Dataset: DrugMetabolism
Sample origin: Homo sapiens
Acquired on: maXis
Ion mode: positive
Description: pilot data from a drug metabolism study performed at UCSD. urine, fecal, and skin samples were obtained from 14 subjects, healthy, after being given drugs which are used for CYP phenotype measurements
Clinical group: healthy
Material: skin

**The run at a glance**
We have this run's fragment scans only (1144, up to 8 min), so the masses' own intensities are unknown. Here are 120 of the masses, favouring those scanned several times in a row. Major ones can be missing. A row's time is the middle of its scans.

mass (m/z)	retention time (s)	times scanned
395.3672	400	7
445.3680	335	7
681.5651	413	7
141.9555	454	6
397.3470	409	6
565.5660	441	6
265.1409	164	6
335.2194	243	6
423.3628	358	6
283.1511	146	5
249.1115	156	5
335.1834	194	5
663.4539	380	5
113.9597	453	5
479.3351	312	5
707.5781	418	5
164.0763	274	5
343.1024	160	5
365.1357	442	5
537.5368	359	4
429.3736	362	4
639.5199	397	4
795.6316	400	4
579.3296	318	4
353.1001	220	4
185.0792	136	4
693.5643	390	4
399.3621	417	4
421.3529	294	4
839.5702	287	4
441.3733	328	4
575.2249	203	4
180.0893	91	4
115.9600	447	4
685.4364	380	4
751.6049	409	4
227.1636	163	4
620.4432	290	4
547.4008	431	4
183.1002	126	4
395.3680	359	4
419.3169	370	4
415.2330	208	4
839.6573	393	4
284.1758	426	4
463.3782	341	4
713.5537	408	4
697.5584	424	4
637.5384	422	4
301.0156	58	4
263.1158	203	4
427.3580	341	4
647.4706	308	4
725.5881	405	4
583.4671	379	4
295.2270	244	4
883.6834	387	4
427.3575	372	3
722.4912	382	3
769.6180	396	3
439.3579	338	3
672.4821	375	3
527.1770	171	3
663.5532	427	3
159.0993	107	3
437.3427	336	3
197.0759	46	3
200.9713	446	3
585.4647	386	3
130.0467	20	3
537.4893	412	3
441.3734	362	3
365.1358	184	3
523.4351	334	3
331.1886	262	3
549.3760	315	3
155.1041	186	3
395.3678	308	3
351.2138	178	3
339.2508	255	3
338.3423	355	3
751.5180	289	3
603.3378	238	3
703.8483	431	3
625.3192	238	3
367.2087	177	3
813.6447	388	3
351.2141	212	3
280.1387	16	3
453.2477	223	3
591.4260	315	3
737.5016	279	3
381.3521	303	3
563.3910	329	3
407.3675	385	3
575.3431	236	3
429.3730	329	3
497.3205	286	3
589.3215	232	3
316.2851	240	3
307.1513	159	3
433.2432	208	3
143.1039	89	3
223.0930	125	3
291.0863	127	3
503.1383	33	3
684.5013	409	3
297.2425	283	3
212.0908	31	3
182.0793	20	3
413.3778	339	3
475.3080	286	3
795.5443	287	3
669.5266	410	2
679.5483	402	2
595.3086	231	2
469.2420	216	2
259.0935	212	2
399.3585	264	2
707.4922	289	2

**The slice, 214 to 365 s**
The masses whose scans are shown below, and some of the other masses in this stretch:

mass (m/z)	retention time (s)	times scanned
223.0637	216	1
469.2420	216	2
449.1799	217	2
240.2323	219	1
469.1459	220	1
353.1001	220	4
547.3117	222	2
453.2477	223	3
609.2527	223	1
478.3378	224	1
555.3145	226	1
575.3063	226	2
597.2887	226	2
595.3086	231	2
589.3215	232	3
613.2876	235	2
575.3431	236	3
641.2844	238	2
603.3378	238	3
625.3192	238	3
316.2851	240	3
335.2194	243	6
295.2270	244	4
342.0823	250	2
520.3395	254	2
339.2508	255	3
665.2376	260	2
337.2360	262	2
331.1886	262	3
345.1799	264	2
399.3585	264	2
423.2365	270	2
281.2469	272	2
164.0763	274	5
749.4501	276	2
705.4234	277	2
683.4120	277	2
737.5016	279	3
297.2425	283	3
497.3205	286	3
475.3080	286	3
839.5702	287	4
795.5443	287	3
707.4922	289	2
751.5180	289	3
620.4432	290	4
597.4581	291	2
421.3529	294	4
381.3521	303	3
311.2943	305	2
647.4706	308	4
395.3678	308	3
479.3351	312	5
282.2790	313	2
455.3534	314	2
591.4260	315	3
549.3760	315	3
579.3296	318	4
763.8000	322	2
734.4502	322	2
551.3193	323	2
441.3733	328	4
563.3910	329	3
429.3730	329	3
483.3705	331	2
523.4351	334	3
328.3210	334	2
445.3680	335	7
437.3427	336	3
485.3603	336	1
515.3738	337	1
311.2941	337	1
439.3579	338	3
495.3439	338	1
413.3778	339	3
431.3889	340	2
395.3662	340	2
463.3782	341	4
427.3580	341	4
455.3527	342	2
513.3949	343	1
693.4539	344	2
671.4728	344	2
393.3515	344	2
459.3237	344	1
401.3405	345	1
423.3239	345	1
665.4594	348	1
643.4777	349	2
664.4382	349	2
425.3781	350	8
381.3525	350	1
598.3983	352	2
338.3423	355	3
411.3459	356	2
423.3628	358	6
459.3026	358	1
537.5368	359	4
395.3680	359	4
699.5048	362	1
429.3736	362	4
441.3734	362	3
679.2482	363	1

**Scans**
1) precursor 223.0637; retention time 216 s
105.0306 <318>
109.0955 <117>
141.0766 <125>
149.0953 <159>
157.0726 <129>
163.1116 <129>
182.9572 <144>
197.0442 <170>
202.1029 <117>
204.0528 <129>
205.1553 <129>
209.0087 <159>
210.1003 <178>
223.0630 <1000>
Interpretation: Likely siloxane background ion. A better scan would help confirm this. Estimated probability 0.93.

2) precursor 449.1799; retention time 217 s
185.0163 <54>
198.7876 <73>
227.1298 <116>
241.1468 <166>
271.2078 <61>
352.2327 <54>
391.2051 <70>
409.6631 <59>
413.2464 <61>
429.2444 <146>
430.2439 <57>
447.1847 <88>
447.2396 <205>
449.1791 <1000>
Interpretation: Not annotated.

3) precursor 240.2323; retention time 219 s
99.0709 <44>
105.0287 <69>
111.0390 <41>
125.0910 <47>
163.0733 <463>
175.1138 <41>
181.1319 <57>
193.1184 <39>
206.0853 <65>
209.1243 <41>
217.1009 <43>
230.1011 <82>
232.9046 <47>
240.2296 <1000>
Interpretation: Ion formula probably C15H30NO+. May be an in-source fragment.

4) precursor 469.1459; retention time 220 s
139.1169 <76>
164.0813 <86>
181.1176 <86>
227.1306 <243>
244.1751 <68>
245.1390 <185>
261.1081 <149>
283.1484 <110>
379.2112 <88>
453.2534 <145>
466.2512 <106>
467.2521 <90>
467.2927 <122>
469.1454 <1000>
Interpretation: Composition C23H26NaO9+; not identified further. This ion alone may not settle the call.

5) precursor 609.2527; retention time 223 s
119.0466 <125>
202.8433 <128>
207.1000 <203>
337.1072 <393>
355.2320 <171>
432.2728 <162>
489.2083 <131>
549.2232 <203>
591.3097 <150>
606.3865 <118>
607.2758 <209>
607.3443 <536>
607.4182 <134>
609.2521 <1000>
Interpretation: Ion formula probably C28H42NaO13+. A better scan would help confirm this. Estimated probability 0.80.
Peak assignments: 119.0466 C6H8NaO+ | 337.1072 C11H22NaO10+ | 355.2320 C16H35O8+ | 549.2232 C26H38NaO11+ (loss of C2H4O2) | 609.2521 C28H42NaO13+ (precursor)

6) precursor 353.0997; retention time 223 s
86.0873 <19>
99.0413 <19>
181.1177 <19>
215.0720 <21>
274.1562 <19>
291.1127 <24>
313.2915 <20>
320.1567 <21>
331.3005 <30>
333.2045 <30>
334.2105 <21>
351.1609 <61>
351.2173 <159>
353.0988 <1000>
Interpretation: Ion formula probably C18H18NaO6+. This ion alone may not settle the call.

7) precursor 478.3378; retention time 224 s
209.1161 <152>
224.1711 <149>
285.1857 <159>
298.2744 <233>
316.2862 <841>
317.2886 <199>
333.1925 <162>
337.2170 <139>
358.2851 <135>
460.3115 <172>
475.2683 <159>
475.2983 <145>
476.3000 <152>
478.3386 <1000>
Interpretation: Ion formula probably C24H48NO8+. A better scan would help confirm this.

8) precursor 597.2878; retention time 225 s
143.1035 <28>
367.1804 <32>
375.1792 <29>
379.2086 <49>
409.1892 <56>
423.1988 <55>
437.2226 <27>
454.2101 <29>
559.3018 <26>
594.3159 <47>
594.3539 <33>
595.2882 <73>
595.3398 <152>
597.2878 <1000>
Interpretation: Composition C28H46NaO12+; not identified further. This ion alone may not settle the call.

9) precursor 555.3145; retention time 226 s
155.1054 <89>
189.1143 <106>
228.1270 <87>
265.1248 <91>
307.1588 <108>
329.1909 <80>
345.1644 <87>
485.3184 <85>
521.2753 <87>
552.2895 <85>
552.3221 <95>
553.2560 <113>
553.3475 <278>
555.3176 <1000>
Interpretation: Ion formula probably C27H48NaO10+. This ion alone may not settle the call.

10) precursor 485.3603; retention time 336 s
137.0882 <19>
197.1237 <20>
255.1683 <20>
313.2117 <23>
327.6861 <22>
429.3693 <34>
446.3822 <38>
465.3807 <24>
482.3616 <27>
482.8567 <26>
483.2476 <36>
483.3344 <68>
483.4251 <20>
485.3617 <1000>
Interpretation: Ion formula probably C29H50NaO4+. This ion alone may not settle the call.

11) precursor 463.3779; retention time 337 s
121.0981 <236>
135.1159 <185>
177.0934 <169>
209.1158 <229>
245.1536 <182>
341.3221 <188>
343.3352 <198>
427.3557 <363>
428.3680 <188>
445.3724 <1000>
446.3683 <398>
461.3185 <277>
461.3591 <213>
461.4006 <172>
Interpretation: Ion formula probably C29H51O4+. A better scan would help confirm this.

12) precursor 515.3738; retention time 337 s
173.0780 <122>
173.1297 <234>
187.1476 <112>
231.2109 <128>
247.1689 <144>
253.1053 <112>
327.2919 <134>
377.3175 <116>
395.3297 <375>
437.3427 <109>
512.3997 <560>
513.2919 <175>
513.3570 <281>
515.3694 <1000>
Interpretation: Ion formula probably C32H51O5+.

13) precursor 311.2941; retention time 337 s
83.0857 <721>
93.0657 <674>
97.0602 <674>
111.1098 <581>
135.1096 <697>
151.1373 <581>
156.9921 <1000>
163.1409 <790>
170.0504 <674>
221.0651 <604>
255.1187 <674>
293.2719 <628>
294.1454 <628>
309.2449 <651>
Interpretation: Ion formula probably C20H39O2+. A better scan would help confirm this. Some main peaks are unassigned, so the spectrum may be mixed.

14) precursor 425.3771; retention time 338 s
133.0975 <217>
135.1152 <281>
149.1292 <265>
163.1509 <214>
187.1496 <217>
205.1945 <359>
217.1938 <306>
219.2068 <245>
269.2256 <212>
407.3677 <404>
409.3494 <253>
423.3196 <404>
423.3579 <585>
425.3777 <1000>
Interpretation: Composition C30H49O+; not identified further.

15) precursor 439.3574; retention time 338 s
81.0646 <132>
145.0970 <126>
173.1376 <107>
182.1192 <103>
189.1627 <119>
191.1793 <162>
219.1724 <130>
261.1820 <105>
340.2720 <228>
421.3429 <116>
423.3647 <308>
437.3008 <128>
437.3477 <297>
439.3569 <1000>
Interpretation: Ion formula probably C30H47O2+.

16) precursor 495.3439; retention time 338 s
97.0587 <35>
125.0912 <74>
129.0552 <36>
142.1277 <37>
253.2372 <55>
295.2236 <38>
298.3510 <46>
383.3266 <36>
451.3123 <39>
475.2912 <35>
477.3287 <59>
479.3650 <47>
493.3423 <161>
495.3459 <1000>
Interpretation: Ion formula probably C30H48NaO4+. This ion alone may not settle the call.

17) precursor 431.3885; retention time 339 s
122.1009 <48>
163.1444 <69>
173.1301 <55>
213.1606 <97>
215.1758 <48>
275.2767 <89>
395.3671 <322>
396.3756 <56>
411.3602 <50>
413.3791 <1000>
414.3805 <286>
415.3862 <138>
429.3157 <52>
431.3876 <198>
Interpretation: Ion formula probably C29H51O2+. Estimated probability 0.84.
Peak assignments: 173.1301 C13H17+ | 213.1606 C16H21+ | 395.3671 C29H47+ (loss of 2 H2O) | 413.3791 C29H49O+ (loss of H2O) | 431.3876 C29H51O2+ (precursor)

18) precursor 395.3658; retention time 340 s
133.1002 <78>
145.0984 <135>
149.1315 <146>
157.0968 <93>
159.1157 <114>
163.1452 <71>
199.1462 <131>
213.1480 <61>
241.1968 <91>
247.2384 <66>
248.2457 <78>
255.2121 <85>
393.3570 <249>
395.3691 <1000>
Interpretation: Ion formula probably C29H47+. A better scan would help confirm this.

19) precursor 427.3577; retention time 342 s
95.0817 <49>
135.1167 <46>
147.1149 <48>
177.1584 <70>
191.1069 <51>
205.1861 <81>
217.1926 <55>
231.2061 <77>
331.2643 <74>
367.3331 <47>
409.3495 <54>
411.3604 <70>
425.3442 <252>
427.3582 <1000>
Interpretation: Ion formula probably C29H47O2+.

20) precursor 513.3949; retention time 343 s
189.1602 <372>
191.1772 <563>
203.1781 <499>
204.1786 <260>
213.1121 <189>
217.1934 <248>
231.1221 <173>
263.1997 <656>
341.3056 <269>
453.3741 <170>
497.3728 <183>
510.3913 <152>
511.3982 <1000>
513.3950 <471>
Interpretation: Ion formula probably C33H53O4+. Estimated probability 0.84.
Peak assignments: 191.1772 C14H23+ | 203.1781 C15H23+ | 213.1121 C11H17O4+ | 217.1934 C16H25+ | 263.1997 C17H27O2+ | 341.3056 C21H41O3+ (loss of C12H12O) | 453.3741 C31H49O2+ (loss of C2H4O2) | 513.3950 C33H53O4+ (precursor)

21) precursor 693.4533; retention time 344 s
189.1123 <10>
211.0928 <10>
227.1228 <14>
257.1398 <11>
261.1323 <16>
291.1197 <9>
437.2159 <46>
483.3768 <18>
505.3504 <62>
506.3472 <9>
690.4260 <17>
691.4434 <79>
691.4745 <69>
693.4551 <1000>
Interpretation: Composition C37H66NaO10+; not identified further. This ion alone may not settle the call. Estimated probability 0.93.
Peak assignments: 189.1123 C9H17O4+ | 211.0928 C9H16NaO4+ | 227.1228 C10H20NaO4+ | 257.1398 C13H21O5+ | 437.2159 C21H34NaO8+ | 483.3768 C30H52NaO3+ | 693.4551 C37H66NaO10+ (precursor)

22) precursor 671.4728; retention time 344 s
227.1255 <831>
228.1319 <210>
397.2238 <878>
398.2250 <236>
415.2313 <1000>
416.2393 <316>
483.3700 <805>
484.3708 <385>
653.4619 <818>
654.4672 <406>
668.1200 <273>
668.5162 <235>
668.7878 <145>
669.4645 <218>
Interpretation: Ion formula probably C37H67O10+.
Peak assignments: 227.1255 C12H19O4+ | 397.2238 C21H33O7+ | 415.2313 C21H35O8+ | 483.3700 C28H51O6+ (loss of C9H16O4) | 653.4619 C37H65O9+ (loss of H2O)

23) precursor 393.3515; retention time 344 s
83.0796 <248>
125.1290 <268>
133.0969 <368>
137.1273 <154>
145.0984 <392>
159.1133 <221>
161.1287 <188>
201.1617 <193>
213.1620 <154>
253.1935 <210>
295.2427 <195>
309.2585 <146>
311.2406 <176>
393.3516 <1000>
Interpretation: Composition C29H45+; not identified further. A better scan would help confirm this. Some main peaks are unassigned, so the spectrum may be mixed.

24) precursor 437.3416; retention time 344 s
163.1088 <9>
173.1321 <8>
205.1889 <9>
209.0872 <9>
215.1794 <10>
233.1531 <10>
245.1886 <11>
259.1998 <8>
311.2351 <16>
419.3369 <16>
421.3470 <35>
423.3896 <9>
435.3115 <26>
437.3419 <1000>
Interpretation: Ion formula probably C30H45O2+.

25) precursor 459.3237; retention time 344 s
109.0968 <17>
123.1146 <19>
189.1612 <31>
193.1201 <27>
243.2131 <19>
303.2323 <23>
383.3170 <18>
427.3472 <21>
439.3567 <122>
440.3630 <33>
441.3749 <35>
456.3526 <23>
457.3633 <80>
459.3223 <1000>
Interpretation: Ion formula probably C30H44NaO2+. This ion alone may not settle the call.

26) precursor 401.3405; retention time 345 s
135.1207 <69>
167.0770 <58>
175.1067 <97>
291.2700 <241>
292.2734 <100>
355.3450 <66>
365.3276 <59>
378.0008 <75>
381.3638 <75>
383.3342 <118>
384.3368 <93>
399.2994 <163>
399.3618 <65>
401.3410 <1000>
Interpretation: Ion formula probably C27H45O2+.

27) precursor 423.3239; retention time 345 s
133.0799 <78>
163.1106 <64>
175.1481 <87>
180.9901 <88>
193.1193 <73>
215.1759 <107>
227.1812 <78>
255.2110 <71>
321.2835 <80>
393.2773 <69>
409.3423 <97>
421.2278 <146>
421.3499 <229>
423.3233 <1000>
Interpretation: Unknown.

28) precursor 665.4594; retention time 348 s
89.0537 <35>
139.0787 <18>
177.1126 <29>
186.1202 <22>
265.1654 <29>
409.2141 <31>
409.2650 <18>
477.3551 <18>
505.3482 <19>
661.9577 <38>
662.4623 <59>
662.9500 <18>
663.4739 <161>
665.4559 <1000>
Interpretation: Composition C36H66NaO9+; not identified further. This ion alone may not settle the call.

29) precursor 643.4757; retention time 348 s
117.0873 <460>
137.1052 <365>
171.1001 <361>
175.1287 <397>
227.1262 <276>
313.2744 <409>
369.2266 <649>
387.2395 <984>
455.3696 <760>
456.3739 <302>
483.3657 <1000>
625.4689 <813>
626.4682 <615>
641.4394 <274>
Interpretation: Ion formula probably C36H67O9+.
Peak assignments: 171.1001 C9H15O3+ | 227.1262 C12H19O4+ | 313.2744 C19H37O3+ | 369.2266 C20H33O6+ | 387.2395 C20H35O7+ | 455.3696 C27H51O5+ (loss of C9H16O4) | 483.3657 C28H51O6+ (loss of C8H16O3) | 625.4689 C36H65O8+ (loss of H2O)

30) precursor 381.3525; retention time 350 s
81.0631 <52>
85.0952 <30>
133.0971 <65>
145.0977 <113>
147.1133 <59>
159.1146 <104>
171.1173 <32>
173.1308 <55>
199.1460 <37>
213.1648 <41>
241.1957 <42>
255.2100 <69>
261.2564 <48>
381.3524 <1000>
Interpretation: Composition C28H45+; not identified further.

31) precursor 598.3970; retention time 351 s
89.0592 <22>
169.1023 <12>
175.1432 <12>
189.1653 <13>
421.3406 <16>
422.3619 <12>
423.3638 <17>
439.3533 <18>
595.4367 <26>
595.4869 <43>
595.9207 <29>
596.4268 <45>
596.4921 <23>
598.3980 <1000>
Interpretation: Losses from the precursor: C6H8O6 to 422.3619. By mass alone: 89.0592 C4H9O2+. Often a marker: 89.0592 (polyethylene glycol unit); isomers are possible.

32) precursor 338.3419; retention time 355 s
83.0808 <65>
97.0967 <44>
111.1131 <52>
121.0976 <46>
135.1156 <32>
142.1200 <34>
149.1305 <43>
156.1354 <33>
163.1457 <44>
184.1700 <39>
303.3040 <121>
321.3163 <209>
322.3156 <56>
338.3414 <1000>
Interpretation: Composition C22H44NO+; not identified further. A better scan would help confirm this.

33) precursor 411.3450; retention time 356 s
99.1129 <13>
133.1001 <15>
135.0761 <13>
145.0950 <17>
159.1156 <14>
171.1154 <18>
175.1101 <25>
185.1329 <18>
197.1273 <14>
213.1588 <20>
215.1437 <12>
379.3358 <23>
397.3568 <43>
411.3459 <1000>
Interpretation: Ion formula probably C23H48NaO4+. This ion alone may not settle the call.

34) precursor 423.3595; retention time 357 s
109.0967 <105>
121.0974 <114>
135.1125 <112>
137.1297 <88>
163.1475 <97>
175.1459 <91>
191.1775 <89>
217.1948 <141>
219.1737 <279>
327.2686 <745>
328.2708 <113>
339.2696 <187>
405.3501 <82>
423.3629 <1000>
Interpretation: C30H47O+; most likely C30H46O as [M+H]+. No structure assigned. Estimated probability 0.83.
Peak assignments: 163.1475 C12H19+ | 175.1459 C13H19+ | 191.1775 C14H23+ | 217.1948 C16H25+ | 219.1737 C15H23O+ | 327.2686 C23H35O+ (loss of C7H12) | 339.2696 C24H35O+ (loss of C6H12) | 405.3501 C30H45+ (loss of H2O) | 423.3629 C30H47O+ (precursor)

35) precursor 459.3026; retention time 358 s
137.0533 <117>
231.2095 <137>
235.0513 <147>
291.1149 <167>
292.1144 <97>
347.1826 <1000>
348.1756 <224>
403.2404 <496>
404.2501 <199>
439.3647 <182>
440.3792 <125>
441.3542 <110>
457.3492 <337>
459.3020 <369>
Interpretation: Composition C28H44O3P+; not identified further. A better scan would help confirm this. Some main peaks are unassigned, so the spectrum may be mixed.

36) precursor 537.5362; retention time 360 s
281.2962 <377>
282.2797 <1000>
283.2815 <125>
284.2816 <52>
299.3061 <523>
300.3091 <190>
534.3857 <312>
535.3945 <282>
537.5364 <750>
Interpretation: Ion formula probably C34H69N2O2+. Estimated probability 0.60.
Structure candidates for C34H68N2O2 [M+H]+, most likely first: 29% N-[2-(hexadecanoylamino)ethyl]hexadecanamide, CCCCCCCCCCCCCCCC(=O)NCCNC(=O)CCCCCCCCCCCCCCC | 3% 2-hexyl-N-[2-(2-hexyldecanoylamino)ethyl]decanamide, CCCCCCCCC(CCCCCC)C(=O)NCCNC(=O)C(CCCCCC)CCCCCCCC | 68% not listed
Peak assignments: 281.2962 C18H37N2+ | 282.2797 C18H36NO+ | 299.3061 C18H39N2O+ | 537.5364 C34H69N2O2+ (precursor)

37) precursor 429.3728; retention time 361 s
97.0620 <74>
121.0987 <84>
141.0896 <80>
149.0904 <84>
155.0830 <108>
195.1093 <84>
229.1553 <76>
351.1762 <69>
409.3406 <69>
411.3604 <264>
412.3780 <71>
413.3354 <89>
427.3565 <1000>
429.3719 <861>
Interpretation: Ion formula probably C29H49O2+.

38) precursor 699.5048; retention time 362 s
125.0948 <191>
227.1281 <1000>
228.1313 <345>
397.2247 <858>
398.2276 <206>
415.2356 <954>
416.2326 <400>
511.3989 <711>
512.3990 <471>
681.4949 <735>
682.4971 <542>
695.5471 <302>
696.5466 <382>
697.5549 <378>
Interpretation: Losses from the precursor: H2O to 681.4949. Tentative formulas, best first: C40H67N4O6+ 0.18.

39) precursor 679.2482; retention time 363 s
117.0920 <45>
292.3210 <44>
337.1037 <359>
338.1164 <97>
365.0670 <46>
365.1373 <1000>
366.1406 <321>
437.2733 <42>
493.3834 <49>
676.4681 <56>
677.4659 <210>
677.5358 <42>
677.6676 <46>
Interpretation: Tentative formulas, best first: C29H43O18+ 0.09.

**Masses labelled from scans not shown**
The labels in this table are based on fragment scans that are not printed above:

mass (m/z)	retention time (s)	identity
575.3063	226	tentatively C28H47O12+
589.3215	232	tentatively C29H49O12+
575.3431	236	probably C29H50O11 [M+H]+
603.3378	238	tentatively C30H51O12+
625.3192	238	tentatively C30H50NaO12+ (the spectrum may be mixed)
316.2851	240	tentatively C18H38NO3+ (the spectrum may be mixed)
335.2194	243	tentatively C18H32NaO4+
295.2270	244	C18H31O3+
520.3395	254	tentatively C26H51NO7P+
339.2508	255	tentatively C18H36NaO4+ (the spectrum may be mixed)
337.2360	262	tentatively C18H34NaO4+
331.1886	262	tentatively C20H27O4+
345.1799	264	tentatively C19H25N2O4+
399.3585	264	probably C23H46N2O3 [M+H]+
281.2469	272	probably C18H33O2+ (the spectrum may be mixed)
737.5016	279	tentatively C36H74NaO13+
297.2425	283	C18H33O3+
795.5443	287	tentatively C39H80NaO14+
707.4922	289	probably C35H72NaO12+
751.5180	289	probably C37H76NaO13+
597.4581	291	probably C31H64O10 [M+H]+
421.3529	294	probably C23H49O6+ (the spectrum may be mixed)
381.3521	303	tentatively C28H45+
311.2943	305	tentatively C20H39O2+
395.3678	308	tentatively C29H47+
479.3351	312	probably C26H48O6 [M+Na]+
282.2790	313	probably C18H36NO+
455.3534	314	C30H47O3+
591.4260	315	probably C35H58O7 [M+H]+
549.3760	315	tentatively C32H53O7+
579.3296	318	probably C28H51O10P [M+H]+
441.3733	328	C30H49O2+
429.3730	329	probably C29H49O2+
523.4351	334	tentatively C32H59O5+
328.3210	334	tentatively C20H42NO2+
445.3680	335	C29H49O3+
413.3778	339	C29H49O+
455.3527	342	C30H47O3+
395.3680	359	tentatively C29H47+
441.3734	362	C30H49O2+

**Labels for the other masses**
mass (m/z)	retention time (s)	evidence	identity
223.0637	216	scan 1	probably a siloxane background ion
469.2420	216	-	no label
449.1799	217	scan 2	no label
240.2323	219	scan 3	tentatively C15H30NO+
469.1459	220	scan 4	probably C23H26NaO9+
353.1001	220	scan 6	tentatively C18H18NaO6+
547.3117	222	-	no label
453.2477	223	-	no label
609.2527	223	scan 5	tentatively C28H42NaO13+
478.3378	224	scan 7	tentatively C24H48NO8+
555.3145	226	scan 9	tentatively C27H48NaO10+
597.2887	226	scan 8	probably C28H46NaO12+
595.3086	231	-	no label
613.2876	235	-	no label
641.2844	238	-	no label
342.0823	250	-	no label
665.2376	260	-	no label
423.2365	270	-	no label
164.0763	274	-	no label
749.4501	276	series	likely a PEG-type polymer or detergent, one of a series 44.026 Da apart in neutral mass
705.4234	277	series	likely a PEG-type polymer or detergent, one of a series 44.026 Da apart in neutral mass
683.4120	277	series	likely a PEG-type polymer or detergent, one of a series 44.026 Da apart in neutral mass
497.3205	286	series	likely a PEG-type polymer or detergent, one of a series 44.026 Da apart in neutral mass
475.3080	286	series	likely a PEG-type polymer or detergent, one of a series 44.026 Da apart in neutral mass
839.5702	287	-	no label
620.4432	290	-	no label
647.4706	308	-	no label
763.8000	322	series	likely a PEG-type polymer or detergent, one of a series 44.026 Da apart in neutral mass
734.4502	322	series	likely a PEG-type polymer or detergent, one of a series 44.026 Da apart in neutral mass
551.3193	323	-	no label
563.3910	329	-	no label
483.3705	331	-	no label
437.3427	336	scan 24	tentatively C30H45O2+
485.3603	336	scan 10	tentatively C29H50NaO4+
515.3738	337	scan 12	tentatively C32H51O5+
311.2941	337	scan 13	tentatively C20H39O2+ (the spectrum may be mixed)
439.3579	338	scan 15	tentatively C30H47O2+
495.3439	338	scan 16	tentatively C30H48NaO4+
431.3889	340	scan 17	tentatively C29H51O2+
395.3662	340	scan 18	tentatively C29H47+
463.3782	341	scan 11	tentatively C29H51O4+
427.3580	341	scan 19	tentatively C29H47O2+
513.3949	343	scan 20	tentatively C33H53O4+
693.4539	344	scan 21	probably C37H66NaO10+
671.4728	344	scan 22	tentatively C37H67O10+
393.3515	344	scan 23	probably C29H45+ (the spectrum may be mixed)
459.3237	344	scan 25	tentatively C30H44NaO2+
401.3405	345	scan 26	tentatively C27H45O2+
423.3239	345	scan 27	no label
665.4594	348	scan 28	probably C36H66NaO9+
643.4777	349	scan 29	tentatively C36H67O9+
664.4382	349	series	likely a PEG-type polymer or detergent, one of a series 44.026 Da apart in neutral mass
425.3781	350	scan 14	probably C30H49O+
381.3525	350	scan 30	probably C28H45+
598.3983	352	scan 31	no label
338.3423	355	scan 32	probably C22H44NO+
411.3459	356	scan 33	tentatively C23H48NaO4+
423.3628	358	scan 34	probably C30H46O [M+H]+
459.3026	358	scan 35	probably C28H44O3P+ (the spectrum may be mixed)
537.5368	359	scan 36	tentatively C34H69N2O2+
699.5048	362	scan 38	no label
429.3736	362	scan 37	tentatively C29H49O2+
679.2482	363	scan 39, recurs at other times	no label (perhaps background, or a peak's tail)